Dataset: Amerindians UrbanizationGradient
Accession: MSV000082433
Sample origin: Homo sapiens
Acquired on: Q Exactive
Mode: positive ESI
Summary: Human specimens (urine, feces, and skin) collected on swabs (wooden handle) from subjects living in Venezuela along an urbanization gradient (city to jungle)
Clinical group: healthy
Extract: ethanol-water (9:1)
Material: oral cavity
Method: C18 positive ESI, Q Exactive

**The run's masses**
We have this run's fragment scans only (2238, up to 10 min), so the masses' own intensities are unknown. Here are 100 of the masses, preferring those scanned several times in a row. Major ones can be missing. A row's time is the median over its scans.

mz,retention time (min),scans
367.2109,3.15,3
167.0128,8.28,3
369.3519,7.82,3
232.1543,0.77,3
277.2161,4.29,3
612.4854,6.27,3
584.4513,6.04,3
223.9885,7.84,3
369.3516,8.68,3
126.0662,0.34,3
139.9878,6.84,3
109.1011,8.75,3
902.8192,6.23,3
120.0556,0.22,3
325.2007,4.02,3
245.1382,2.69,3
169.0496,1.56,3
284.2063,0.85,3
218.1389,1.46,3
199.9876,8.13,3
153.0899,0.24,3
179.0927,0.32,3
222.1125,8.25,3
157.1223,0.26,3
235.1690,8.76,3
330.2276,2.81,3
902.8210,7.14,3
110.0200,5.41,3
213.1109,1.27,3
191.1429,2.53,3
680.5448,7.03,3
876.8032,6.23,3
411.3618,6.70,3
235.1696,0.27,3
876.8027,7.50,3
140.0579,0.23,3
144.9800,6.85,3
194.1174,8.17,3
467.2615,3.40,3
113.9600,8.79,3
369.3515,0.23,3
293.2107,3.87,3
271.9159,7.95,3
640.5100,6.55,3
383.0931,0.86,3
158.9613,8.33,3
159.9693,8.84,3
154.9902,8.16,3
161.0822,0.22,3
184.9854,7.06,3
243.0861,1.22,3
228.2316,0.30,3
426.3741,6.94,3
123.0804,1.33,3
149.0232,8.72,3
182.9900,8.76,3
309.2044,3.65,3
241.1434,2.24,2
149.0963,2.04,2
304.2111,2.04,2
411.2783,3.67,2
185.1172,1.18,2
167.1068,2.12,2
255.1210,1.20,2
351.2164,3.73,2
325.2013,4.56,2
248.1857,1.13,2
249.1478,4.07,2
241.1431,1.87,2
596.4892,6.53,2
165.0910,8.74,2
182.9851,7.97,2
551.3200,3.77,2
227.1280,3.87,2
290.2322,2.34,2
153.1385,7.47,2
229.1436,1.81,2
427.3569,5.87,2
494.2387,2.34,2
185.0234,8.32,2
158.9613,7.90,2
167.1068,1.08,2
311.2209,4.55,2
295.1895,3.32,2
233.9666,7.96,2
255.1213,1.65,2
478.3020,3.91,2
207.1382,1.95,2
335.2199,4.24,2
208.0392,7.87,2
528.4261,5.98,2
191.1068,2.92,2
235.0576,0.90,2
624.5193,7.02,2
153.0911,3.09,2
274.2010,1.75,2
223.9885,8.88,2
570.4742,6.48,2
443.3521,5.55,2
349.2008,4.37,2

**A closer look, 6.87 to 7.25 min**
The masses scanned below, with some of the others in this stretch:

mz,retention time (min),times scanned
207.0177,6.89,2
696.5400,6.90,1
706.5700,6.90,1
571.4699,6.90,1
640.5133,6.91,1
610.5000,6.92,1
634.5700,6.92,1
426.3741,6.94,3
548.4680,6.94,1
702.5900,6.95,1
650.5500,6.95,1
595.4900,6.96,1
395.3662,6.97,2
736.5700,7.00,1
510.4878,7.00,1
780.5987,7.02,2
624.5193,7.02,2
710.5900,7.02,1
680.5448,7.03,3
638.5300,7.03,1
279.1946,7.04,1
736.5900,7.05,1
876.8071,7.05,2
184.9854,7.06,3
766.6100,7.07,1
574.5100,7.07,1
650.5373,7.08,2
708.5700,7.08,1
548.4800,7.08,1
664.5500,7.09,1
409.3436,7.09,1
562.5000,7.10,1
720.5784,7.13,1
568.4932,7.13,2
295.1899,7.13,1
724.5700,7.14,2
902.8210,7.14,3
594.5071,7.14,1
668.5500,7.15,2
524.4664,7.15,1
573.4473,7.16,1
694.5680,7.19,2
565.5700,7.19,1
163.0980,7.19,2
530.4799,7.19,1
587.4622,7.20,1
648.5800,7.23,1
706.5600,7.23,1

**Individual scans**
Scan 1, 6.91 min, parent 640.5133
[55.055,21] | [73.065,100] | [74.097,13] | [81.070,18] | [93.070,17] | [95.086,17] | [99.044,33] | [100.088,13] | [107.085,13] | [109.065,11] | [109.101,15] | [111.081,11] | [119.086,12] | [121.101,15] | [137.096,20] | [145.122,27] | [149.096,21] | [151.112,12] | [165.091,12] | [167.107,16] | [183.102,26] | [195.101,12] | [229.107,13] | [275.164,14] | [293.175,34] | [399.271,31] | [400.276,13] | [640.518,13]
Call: C37H70NO7+; most likely C37H66O7 as [M+NH4]+. No structure assigned. This ion alone may not settle the call.
Fragment ions: 640.518 C37H70NO7+ precursor; 293.175 C17H25O4+; 275.164 C17H23O3+; 229.107 C11H17O5+; 195.101 C11H15O3+; 183.102 C10H15O3+; 167.107 C10H15O2+; 165.091 C10H13O2+; 151.112 C10H15O+; 149.096 C10H13O+; 145.122 C8H17O2+; 137.096 C9H13O+; 119.086 C9H11+; 111.081 C7H11O+; 109.101 C8H13+; 109.065 C7H9O+; 107.085 C8H11+; 99.044 C5H7O2+; 95.086 C7H11+; 93.070 C7H9+; 81.070 C6H9+; 73.065 C4H9O+; 55.055 C4H7+

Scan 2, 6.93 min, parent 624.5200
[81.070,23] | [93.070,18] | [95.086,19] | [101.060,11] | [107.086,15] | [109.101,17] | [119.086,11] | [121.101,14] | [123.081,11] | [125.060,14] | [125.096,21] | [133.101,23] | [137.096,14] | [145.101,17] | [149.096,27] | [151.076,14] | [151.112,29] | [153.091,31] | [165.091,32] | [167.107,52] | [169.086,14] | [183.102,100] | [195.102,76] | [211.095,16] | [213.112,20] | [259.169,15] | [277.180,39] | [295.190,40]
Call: Ion formula probably C37H70NO6+.
Fragment ions: 295.190 C17H27O4+; 277.180 C17H25O3+; 259.169 C17H23O2+; 213.112 C11H17O4+; 195.102 C11H15O3+; 183.102 C10H15O3+; 169.086 C9H13O3+; 167.107 C10H15O2+; 165.091 C10H13O2+; 153.091 C9H13O2+; 151.112 C10H15O+; 151.076 C9H11O2+; 149.096 C10H13O+; 145.101 C11H13+; 137.096 C9H13O+; 125.060 C7H9O2+; 119.086 C9H11+; 109.101 C8H13+; 107.086 C8H11+; 101.060 C5H9O2+; 95.086 C7H11+; 93.070 C7H9+; 81.070 C6H9+

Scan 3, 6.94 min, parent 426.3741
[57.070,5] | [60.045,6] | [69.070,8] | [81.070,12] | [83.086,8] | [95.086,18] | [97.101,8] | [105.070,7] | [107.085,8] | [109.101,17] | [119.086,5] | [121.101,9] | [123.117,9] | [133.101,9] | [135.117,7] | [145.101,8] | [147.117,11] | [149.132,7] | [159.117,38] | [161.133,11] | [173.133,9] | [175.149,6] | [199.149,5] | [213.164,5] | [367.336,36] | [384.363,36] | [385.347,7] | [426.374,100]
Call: Ion formula probably C29H48NO+.
Fragment ions: 426.374 C29H48NO+ precursor; 385.347 C27H45O+ (C2H3N lost); 384.363 C27H46N+ (C2H2O lost); 367.336 C27H43+ (C2H5NO lost); 213.164 C16H21+; 199.149 C15H19+; 175.149 C13H19+; 173.133 C13H17+; 161.133 C12H17+; 159.117 C12H15+; 149.132 C11H17+; 147.117 C11H15+; 145.101 C11H13+; 123.117 C9H15+; 119.086 C9H11+; 109.101 C8H13+; 107.085 C8H11+; 105.070 C8H9+; 97.101 C7H13+; 95.086 C7H11+; 83.086 C6H11+; 81.070 C6H9+; 69.070 C5H9+; 60.045 C2H6NO+; 57.070 C4H9+
Ranked candidates: CC(=O)NC1CCC2(C)C(=CC=C3C2CCC2(C)C3CCC2C(C)CCCC(C)C)C1 as [M+H]+, p=7%; CC(=O)NC1CC2C3CCC(C(C)CCCC(C)C)C3(C)CCC2C2(C)CCC(O)CC12O as [M+H-2H2O]+, p=4%; something else, p=89%

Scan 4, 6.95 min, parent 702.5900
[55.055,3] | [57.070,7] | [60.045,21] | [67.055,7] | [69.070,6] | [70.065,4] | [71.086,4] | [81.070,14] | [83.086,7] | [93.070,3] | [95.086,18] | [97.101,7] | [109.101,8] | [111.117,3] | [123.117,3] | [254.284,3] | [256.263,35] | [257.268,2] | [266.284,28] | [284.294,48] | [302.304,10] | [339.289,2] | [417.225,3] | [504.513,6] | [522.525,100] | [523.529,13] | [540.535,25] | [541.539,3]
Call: C40H80NO8+; most likely C40H79NO8 as [M+H]+. No structure assigned.
Fragment ions: 540.535 C34H70NO3+ (C6H10O5 lost); 522.525 C34H68NO2+ (C6H12O6 lost); 504.513 C34H66NO+ (C6H14O7 lost); 302.304 C18H40NO2+; 284.294 C18H38NO+; 266.284 C18H36N+; 256.263 C16H34NO+; 109.101 C8H13+; 97.101 C7H13+; 95.086 C7H11+; 83.086 C6H11+; 81.070 C6H9+; 70.065 C4H8N+; 69.070 C5H9+; 67.055 C5H7+; 60.045 C2H6NO+; 57.070 C4H9+

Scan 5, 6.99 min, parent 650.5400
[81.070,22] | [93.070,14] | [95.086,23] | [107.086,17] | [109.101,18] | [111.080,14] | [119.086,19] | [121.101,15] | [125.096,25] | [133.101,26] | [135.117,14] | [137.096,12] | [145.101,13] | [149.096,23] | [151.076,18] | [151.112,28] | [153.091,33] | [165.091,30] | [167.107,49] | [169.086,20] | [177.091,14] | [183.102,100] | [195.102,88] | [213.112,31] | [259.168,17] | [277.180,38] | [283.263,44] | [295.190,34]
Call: Small ions: 151.112 C10H15O+, 149.096 C10H13O+, 145.101 C11H13+, 137.096 C9H13O+, 119.086 C9H11+, 111.080 C7H11O+, 109.101 C8H13+, 107.086 C8H11+, 95.086 C7H11+, 93.070 C7H9+, 81.070 C6H9+. Ranked ion formulas (unconfirmed): C36H76NO6S+, score 0.09. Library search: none.

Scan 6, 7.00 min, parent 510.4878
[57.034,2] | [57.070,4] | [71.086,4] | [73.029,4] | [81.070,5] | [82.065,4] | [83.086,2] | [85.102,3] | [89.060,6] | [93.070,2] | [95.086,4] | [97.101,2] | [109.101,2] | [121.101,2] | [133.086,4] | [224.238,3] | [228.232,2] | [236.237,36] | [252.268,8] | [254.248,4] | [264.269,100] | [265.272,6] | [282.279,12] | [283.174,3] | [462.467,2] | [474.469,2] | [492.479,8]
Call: [M+H]+ of Cer 32:1;O2, C32H63NO3 (rule-based lipid annotation).
Fragment ions: 492.479 C32H62NO2+ (H2O lost); 282.279 C18H36NO+; 264.269 C18H34N+; 254.248 C16H32NO+; 252.268 C17H34N+; 236.237 C16H30N+; 81.070 C6H9+; 73.029 C3H5O2+; 71.086 C5H11+; 57.070 C4H9+

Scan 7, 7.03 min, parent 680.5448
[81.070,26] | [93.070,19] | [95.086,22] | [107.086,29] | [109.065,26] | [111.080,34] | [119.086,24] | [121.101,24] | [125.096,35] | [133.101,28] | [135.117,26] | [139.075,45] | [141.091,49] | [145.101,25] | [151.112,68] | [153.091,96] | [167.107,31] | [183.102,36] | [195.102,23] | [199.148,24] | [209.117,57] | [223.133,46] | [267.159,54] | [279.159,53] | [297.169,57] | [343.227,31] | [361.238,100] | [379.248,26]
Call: Ranked ion formulas (unconfirmed): C40H74NO7+, score 0.82. The first would be C40H73NO7 as [M+H]+. If C40H74NO7+: assigned ions: 379.248 C22H35O5+, 361.238 C22H33O4+, 343.227 C22H31O3+, 297.169 C16H25O5+, 279.159 C16H23O4+, 267.159 C15H23O4+, 223.133 C13H19O3+, 209.117 C12H17O3+, 199.148 C15H19+, 195.102 C11H15O3+, 183.102 C10H15O3+, 167.107 C10H15O2+, 153.091 C9H13O2+, 151.112 C10H15O+, 145.101 C11H13+, 141.091 C8H13O2+, 139.075 C8H11O2+, 119.086 C9H11+, 111.080 C7H11O+, 109.065 C7H9O+, 107.086 C8H11+, 95.086 C7H11+, 93.070 C7H9+, 81.070 C6H9+. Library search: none.

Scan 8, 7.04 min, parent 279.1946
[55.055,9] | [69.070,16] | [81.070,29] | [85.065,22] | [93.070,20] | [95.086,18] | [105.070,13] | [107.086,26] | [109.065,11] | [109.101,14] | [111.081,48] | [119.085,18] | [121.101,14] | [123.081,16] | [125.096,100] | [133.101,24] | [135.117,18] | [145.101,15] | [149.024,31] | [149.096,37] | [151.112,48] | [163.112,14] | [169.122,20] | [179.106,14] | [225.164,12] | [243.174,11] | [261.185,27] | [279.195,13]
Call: Composition C17H27O3+; not identified further.
Fragment ions: 279.195 C17H27O3+ precursor; 261.185 C17H25O2+ (H2O lost); 243.174 C17H23O+ (2 H2O lost); 225.164 C17H21+ (3 H2O lost); 179.106 C11H15O2+ (C6H12O lost); 169.122 C10H17O2+ (C7H10O lost); 163.112 C11H15O+ (C6H12O2 lost); 151.112 C10H15O+ (C7H12O2 lost); 149.096 C10H13O+ (C7H14O2 lost); 145.101 C11H13+ (C6H14O3 lost); 119.085 C9H11+ (C8H16O3 lost); 111.081 C7H11O+ (C10H16O2 lost); 109.101 C8H13+ (C9H14O3 lost); 109.065 C7H9O+ (C10H18O2 lost); 107.086 C8H11+ (C9H16O3 lost); 105.070 C8H9+ (C9H18O3 lost); 95.086 C7H11+ (C10H16O3 lost); 93.070 C7H9+ (C10H18O3 lost); 85.065 C5H9O+ (C12H18O2 lost); 81.070 C6H9+ (C11H18O3 lost); 69.070 C5H9+; 55.055 C4H7+

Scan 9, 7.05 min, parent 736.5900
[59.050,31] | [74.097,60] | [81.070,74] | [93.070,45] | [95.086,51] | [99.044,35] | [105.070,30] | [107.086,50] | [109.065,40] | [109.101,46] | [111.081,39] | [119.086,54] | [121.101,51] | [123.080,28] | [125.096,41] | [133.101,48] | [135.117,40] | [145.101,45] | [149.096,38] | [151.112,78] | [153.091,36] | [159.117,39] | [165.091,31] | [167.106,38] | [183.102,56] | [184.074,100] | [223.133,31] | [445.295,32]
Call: Small ions: 159.117 C12H15+, 151.112 C10H15O+, 145.101 C11H13+, 119.086 C9H11+, 111.081 C7H11O+, 109.101 C8H13+, 109.065 C7H9O+, 107.086 C8H11+, 105.070 C8H9+, 99.044 C5H7O2+, 95.086 C7H11+, 93.070 C7H9+, 81.070 C6H9+, 74.097 C4H12N+, 59.050 C3H7O+. Ranked ion formulas (unconfirmed): C47H78NO5+, score 0.20. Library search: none.

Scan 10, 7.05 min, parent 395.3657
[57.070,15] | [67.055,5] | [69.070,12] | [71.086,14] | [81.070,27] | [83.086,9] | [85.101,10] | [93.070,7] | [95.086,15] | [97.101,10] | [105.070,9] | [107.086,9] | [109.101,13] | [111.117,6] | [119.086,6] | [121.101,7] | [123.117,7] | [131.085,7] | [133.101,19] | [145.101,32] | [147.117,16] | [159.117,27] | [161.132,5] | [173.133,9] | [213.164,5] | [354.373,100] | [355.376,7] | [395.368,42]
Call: C29H47+; most likely C29H50O2 as [M+H-2H2O]+. No structure assigned. Likely class: Steroids and steroid derivatives. A better scan would help confirm this.
Fragment ions: 395.368 C29H47+ precursor; 213.164 C16H21+ (C13H26 lost); 173.133 C13H17+; 161.132 C12H17+; 159.117 C12H15+; 147.117 C11H15+; 145.101 C11H13+; 131.085 C10H11+; 123.117 C9H15+; 119.086 C9H11+; 111.117 C8H15+; 109.101 C8H13+; 107.086 C8H11+; 105.070 C8H9+; 97.101 C7H13+; 95.086 C7H11+; 93.070 C7H9+; 85.101 C6H13+; 83.086 C6H11+; 81.070 C6H9+; 71.086 C5H11+; 69.070 C5H9+; 67.055 C5H7+; 57.070 C4H9+

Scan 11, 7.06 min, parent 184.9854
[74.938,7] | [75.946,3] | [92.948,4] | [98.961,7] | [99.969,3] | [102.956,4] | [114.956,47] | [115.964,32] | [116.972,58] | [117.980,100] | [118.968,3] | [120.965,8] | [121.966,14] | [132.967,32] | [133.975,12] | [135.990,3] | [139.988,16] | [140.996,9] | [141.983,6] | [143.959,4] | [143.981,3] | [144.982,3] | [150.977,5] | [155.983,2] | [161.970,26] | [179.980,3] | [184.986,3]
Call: Likely inorganic or metal-containing ion.

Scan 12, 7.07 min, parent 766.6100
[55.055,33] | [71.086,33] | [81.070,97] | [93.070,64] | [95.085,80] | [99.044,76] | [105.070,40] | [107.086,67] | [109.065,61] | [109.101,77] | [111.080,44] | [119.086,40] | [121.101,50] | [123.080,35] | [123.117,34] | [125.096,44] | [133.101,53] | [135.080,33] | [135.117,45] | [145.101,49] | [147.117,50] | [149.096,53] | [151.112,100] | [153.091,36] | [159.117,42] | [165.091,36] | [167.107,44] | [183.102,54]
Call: Ion formula probably C45H85NO6P+. This ion alone may not settle the call.
Fragment ions: 183.102 C10H15O3+; 167.107 C10H15O2+; 165.091 C10H13O2+; 159.117 C12H15+; 153.091 C9H13O2+; 151.112 C10H15O+; 149.096 C10H13O+; 147.117 C11H15+; 145.101 C11H13+; 135.080 C9H11O+; 123.117 C9H15+; 119.086 C9H11+; 111.080 C7H11O+; 109.101 C8H13+; 109.065 C7H9O+; 107.086 C8H11+; 105.070 C8H9+; 99.044 C5H7O2+; 95.085 C7H11+; 93.070 C7H9+; 81.070 C6H9+; 71.086 C5H11+; 55.055 C4H7+

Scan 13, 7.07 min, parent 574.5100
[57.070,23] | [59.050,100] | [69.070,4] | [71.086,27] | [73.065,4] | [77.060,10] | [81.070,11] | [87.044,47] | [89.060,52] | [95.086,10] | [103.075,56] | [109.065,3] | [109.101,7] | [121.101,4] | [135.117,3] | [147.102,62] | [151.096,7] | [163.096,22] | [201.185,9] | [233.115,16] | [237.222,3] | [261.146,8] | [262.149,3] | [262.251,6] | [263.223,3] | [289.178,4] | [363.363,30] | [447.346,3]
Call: Small ions: 147.102 C7H15O3+, 109.101 C8H13+, 103.075 C5H11O2+, 95.086 C7H11+, 89.060 C4H9O2+, 87.044 C4H7O2+, 81.070 C6H9+, 77.060 C3H9O2+, 71.086 C5H11+, 59.050 C3H7O+, 57.070 C4H9+. Commonly read as 89.060 (polyethylene glycol unit), though other structures fit. Formula: undetermined. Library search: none.

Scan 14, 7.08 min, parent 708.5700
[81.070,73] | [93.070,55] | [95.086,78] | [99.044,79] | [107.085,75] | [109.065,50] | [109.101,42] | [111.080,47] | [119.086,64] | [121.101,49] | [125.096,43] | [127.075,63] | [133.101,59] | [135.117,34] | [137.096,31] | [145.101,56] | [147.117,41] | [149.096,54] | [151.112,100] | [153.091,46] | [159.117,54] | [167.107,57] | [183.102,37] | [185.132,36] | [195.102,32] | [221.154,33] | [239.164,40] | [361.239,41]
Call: Small ions: 159.117 C12H15+, 151.112 C10H15O+, 149.096 C10H13O+, 147.117 C11H15+, 145.101 C11H13+, 127.075 C7H11O2+, 119.086 C9H11+, 111.080 C7H11O+, 109.101 C8H13+, 109.065 C7H9O+, 107.085 C8H11+, 99.044 C5H7O2+, 95.086 C7H11+, 93.070 C7H9+, 81.070 C6H9+. Ranked ion formulas (unconfirmed): C49H74NO2+, score 0.22; C42H79NO5P+, score 0.19. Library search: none.

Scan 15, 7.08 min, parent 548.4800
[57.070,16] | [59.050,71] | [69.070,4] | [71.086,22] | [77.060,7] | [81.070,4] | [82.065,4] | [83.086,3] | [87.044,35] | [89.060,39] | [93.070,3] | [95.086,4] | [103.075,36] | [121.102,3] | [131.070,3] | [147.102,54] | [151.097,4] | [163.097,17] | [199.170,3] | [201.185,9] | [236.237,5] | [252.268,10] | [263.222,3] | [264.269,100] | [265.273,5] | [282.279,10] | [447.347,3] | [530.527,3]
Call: Small ions: 147.102 C7H15O3+, 103.075 C5H11O2+, 89.060 C4H9O2+, 87.044 C4H7O2+, 77.060 C3H9O2+, 71.086 C5H11+, 59.050 C3H7O+, 57.070 C4H9+. Commonly read as 89.060 (polyethylene glycol unit), though other structures fit. Ranked ion formulas (unconfirmed): C31H67NO4P+, score 0.16. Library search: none.

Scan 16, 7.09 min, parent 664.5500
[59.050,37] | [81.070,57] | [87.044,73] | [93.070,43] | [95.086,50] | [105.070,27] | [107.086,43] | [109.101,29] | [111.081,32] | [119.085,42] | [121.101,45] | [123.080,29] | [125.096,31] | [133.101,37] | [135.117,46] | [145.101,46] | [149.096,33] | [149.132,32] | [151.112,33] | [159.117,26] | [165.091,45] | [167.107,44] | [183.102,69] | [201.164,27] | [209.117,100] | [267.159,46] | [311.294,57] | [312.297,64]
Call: Ion formula probably C40H74NO6+.
Fragment ions: 311.294 C20H39O2+; 267.159 C15H23O4+; 209.117 C12H17O3+; 201.164 C15H21+; 183.102 C10H15O3+; 167.107 C10H15O2+; 165.091 C10H13O2+; 159.117 C12H15+; 151.112 C10H15O+; 149.132 C11H17+; 149.096 C10H13O+; 145.101 C11H13+; 119.085 C9H11+; 111.081 C7H11O+; 109.101 C8H13+; 107.086 C8H11+; 105.070 C8H9+; 95.086 C7H11+; 93.070 C7H9+; 87.044 C4H7O2+; 81.070 C6H9+; 59.050 C3H7O+

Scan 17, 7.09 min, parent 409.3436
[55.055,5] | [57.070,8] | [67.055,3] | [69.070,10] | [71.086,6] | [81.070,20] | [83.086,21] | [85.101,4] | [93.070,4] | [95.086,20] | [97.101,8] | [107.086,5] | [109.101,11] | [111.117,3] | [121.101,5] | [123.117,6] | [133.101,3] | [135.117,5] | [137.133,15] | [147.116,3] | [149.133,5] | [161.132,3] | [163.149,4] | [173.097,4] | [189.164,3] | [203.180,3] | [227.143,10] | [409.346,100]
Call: C27H46NaO+; most likely C27H46O as [M+Na]+. No structure assigned. This ion alone may not settle the call.
Fragment ions: 409.346 C27H46NaO+ precursor; 203.180 C15H23+; 189.164 C14H21+; 163.149 C12H19+; 161.132 C12H17+; 149.133 C11H17+; 147.116 C11H15+; 137.133 C10H17+; 123.117 C9H15+; 111.117 C8H15+; 109.101 C8H13+; 107.086 C8H11+; 97.101 C7H13+; 95.086 C7H11+; 93.070 C7H9+; 85.101 C6H13+; 83.086 C6H11+; 81.070 C6H9+; 71.086 C5H11+; 69.070 C5H9+; 67.055 C5H7+; 57.070 C4H9+; 55.055 C4H7+

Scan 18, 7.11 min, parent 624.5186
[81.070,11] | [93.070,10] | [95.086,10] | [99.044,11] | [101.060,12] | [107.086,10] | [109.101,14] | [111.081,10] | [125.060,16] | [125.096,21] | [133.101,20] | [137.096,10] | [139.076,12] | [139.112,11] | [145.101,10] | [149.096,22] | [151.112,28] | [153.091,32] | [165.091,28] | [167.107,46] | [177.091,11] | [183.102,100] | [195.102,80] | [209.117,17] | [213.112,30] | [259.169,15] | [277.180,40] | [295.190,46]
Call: Ion formula probably C37H70NO6+.
Fragment ions: 295.190 C17H27O4+; 277.180 C17H25O3+; 259.169 C17H23O2+; 213.112 C11H17O4+; 209.117 C12H17O3+; 195.102 C11H15O3+; 183.102 C10H15O3+; 177.091 C11H13O2+; 167.107 C10H15O2+; 165.091 C10H13O2+; 153.091 C9H13O2+; 151.112 C10H15O+; 149.096 C10H13O+; 145.101 C11H13+; 139.112 C9H15O+; 139.076 C8H11O2+; 137.096 C9H13O+; 125.060 C7H9O2+; 111.081 C7H11O+; 109.101 C8H13+; 107.086 C8H11+; 101.060 C5H9O2+; 99.044 C5H7O2+; 95.086 C7H11+; 93.070 C7H9+; 81.070 C6H9+

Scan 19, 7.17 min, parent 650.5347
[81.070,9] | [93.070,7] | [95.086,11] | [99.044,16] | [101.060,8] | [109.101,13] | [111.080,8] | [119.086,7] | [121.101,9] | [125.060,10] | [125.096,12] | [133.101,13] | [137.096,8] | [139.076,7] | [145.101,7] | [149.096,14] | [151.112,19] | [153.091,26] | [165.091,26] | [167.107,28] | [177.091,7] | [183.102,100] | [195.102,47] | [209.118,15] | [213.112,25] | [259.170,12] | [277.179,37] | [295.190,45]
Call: Ranked ion formulas (unconfirmed): C39H72NO6+, score 0.86. The first would be C39H68O6 as [M+NH4]+. If C39H72NO6+: peaks explained: 295.190 C17H27O4+, 277.179 C17H25O3+, 259.170 C17H23O2+, 213.112 C11H17O4+, 209.118 C12H17O3+, 195.102 C11H15O3+, 183.102 C10H15O3+, 177.091 C11H13O2+, 167.107 C10H15O2+, 165.091 C10H13O2+, 153.091 C9H13O2+, 151.112 C10H15O+, 149.096 C10H13O+, 145.101 C11H13+, 139.076 C8H11O2+, 137.096 C9H13O+, 125.060 C7H9O2+, 119.086 C9H11+, 111.080 C7H11O+, 109.101 C8H13+, 101.060 C5H9O2+, 99.044 C5H7O2+, 95.086 C7H11+, 93.070 C7H9+, 81.070 C6H9+. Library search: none.

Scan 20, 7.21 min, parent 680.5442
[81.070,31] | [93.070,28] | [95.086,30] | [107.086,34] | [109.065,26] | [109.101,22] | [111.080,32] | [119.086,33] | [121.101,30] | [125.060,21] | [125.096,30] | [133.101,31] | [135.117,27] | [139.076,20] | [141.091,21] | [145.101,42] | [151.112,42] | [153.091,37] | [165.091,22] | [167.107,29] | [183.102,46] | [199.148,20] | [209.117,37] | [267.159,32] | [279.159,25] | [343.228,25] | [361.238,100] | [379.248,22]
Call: Ranked ion formulas (unconfirmed): C40H74NO7+, score 0.58. The first would be C40H73NO7 as [M+H]+. If C40H74NO7+: peaks explained: 379.248 C22H35O5+, 361.238 C22H33O4+, 343.228 C22H31O3+, 279.159 C16H23O4+, 267.159 C15H23O4+, 209.117 C12H17O3+, 199.148 C15H19+, 183.102 C10H15O3+, 167.107 C10H15O2+, 165.091 C10H13O2+, 153.091 C9H13O2+, 151.112 C10H15O+, 145.101 C11H13+, 141.091 C8H13O2+, 139.076 C8H11O2+, 125.060 C7H9O2+, 119.086 C9H11+, 111.080 C7H11O+, 109.101 C8H13+, 109.065 C7H9O+, 107.086 C8H11+, 95.086 C7H11+, 93.070 C7H9+, 81.070 C6H9+. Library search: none.

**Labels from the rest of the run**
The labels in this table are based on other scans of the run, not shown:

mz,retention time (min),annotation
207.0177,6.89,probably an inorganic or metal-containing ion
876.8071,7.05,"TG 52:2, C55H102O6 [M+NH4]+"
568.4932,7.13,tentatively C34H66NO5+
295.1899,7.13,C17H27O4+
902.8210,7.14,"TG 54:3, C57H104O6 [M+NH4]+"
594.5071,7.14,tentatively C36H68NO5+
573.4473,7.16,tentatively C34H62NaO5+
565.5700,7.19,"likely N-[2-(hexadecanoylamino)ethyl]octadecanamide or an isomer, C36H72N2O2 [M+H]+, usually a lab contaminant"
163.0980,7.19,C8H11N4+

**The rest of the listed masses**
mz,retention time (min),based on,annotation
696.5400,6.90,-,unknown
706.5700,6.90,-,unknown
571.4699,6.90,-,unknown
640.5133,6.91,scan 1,probably C37H66O7 [M+NH4]+
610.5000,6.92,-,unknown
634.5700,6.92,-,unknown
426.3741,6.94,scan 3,tentatively C29H48NO+
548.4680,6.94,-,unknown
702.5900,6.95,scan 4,probably C40H79NO8 [M+H]+
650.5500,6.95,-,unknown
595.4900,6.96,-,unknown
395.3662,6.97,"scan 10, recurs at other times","probably C29H50O2 [M+H-2H2O]+ (perhaps background, or a peak's tail)"
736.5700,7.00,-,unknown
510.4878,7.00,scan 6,"Cer 32:1;O2, C32H63NO3 [M+H]+"
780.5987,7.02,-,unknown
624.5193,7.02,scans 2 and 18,tentatively C37H70NO6+
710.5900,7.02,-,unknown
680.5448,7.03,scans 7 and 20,unknown
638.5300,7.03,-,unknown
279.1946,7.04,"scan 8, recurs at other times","C17H27O3+ (perhaps background, or a peak's tail)"
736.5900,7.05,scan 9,unknown
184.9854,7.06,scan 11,probably an inorganic or metal-containing ion
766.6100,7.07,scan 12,tentatively C45H85NO6P+
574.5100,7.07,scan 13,unknown
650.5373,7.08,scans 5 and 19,unknown
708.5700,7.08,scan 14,unknown
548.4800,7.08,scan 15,unknown
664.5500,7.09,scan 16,tentatively C40H74NO6+
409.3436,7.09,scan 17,probably C27H46O [M+Na]+
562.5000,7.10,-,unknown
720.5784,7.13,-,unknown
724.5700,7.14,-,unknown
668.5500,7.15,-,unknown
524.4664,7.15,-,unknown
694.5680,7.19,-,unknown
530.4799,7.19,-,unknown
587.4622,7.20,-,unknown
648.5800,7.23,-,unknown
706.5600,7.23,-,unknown